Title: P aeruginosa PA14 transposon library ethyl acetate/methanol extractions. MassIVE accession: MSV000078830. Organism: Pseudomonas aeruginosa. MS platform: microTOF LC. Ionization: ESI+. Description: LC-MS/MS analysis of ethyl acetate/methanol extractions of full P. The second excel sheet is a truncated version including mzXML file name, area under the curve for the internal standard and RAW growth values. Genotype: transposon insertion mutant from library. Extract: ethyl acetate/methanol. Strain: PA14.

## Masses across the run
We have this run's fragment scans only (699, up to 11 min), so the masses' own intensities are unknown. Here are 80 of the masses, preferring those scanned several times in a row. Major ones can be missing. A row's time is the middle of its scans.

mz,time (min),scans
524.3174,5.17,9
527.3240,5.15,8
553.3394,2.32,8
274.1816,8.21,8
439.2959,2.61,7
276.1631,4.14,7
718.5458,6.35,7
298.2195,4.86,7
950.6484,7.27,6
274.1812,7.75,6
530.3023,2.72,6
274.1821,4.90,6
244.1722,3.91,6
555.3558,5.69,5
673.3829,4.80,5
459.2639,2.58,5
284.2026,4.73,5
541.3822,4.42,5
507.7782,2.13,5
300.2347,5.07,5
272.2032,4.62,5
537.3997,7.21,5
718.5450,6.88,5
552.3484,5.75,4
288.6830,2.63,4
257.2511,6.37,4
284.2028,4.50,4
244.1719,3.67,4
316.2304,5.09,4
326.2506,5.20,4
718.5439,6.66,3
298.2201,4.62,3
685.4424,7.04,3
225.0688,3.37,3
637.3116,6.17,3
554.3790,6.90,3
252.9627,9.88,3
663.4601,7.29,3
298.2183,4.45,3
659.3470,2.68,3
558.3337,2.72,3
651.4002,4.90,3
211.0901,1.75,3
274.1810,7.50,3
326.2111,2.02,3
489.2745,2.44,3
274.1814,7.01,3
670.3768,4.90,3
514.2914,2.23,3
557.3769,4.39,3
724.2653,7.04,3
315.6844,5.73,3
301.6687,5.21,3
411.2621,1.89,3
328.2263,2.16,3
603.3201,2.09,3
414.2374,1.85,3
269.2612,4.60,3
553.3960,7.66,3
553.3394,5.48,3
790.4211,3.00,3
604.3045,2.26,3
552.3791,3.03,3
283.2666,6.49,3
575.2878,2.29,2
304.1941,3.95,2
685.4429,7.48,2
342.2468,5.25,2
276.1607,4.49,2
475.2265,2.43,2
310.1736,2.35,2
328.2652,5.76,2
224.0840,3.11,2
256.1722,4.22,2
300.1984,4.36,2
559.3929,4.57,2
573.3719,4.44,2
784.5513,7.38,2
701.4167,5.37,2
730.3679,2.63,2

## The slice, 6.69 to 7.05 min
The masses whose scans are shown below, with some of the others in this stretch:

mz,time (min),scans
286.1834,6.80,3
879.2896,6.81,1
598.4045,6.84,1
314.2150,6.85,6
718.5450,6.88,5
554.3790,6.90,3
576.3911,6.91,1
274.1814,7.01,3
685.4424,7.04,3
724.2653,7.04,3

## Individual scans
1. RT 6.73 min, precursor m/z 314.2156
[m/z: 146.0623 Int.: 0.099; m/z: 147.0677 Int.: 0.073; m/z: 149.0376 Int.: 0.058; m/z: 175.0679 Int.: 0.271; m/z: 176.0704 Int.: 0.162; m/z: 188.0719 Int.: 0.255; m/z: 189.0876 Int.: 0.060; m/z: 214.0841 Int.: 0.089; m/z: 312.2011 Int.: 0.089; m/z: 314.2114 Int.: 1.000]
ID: Ion formula probably C20H28NO2+. This scan alone may not settle the call.

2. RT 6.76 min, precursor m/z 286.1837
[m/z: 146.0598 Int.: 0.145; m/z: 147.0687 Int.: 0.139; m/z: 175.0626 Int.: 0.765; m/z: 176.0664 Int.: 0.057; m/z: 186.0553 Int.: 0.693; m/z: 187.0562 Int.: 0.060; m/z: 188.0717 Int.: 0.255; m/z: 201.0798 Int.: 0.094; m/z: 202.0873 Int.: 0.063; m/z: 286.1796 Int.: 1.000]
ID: Reads as calcium adduct ion (CaC15H29NNa+). Confidence 0.79.

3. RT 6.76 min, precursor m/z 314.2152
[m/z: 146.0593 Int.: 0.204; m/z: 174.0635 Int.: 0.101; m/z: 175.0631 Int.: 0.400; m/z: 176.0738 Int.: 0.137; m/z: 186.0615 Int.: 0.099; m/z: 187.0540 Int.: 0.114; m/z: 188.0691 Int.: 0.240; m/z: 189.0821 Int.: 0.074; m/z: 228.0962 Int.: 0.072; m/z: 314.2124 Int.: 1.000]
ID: Ion formula probably C20H28NO2+. This scan alone may not settle the call.

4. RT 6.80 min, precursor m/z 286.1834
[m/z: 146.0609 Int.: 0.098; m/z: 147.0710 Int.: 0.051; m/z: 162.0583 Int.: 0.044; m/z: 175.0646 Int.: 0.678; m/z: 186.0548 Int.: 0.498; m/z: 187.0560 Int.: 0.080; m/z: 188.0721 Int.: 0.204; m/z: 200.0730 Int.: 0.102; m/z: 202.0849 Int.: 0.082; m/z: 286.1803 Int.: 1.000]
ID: Reads as calcium adduct ion (CaC15H29NNa+). Confidence 0.79.

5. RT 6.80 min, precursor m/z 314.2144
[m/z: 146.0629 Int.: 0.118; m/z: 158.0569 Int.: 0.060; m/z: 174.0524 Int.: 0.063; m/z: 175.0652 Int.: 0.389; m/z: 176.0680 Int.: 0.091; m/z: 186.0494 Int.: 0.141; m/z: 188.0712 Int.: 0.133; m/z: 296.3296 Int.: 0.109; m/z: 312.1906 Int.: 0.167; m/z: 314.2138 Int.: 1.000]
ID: Ion formula probably C20H28NO2+. This scan alone may not settle the call.

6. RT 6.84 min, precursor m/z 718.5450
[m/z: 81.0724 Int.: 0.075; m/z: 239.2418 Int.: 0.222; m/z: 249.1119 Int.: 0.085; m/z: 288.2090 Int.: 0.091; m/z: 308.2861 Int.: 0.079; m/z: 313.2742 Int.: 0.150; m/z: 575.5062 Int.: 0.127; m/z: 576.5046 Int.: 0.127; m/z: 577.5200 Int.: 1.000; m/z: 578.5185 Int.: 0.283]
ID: Ion formula probably C39H77NO8P+. Confidence 0.90.
Annotated peaks: 249.1119: C14H17O4+ | 313.2742: C19H37O3+ | 575.5062: C37H67O4+ | 577.5200: C37H69O4+

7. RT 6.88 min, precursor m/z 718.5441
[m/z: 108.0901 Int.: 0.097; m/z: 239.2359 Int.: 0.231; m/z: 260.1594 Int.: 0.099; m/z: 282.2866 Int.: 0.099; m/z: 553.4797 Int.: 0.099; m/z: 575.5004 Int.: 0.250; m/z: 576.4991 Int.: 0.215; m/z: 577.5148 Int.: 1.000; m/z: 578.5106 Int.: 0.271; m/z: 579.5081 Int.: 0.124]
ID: Ion formula probably C39H77NO8P+. Confidence 0.80. Likely class: Glycerophospholipids.
Annotated peaks: 239.2359: C16H31O+ | 576.4991: C36H66NO4+ | 577.5148: C37H69O4+ | 579.5081: C33H72O5P+

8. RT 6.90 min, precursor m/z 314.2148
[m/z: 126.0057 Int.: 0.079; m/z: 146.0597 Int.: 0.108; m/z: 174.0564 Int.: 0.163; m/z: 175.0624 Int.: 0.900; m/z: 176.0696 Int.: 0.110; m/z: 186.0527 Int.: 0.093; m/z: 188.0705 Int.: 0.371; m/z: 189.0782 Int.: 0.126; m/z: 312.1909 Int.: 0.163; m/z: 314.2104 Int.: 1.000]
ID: Likely metal adduct ion. Confidence 0.77.

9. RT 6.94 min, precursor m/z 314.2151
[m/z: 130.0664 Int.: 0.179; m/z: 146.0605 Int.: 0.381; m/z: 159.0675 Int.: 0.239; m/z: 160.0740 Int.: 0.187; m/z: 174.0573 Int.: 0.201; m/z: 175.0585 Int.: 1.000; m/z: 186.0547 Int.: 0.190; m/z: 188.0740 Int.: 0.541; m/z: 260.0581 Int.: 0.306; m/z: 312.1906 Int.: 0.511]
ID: Ion formula probably C20H28NO2+. This scan alone may not settle the call.

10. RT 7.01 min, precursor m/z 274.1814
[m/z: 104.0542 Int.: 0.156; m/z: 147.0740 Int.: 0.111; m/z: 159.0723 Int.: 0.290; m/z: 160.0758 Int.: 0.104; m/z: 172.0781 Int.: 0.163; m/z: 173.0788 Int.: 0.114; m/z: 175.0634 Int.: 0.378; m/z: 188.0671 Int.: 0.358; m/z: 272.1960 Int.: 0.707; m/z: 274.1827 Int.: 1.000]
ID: Ion formula probably C17H24NO2+. This scan alone may not settle the call. Some main peaks are unassigned, so the spectrum may be mixed.

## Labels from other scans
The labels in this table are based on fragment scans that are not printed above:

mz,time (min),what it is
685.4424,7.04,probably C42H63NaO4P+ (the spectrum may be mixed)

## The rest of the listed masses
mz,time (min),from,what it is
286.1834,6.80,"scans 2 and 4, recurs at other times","probably a calcium adduct ion (perhaps background, or a peak's tail)"
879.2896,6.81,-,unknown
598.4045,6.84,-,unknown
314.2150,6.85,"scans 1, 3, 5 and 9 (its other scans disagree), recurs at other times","tentatively C20H28NO2+ (perhaps background, or a peak's tail)"
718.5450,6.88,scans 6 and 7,tentatively C39H77NO8P+
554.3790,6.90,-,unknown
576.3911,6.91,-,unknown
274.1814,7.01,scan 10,tentatively C17H24NO2+ (the spectrum may be mixed)
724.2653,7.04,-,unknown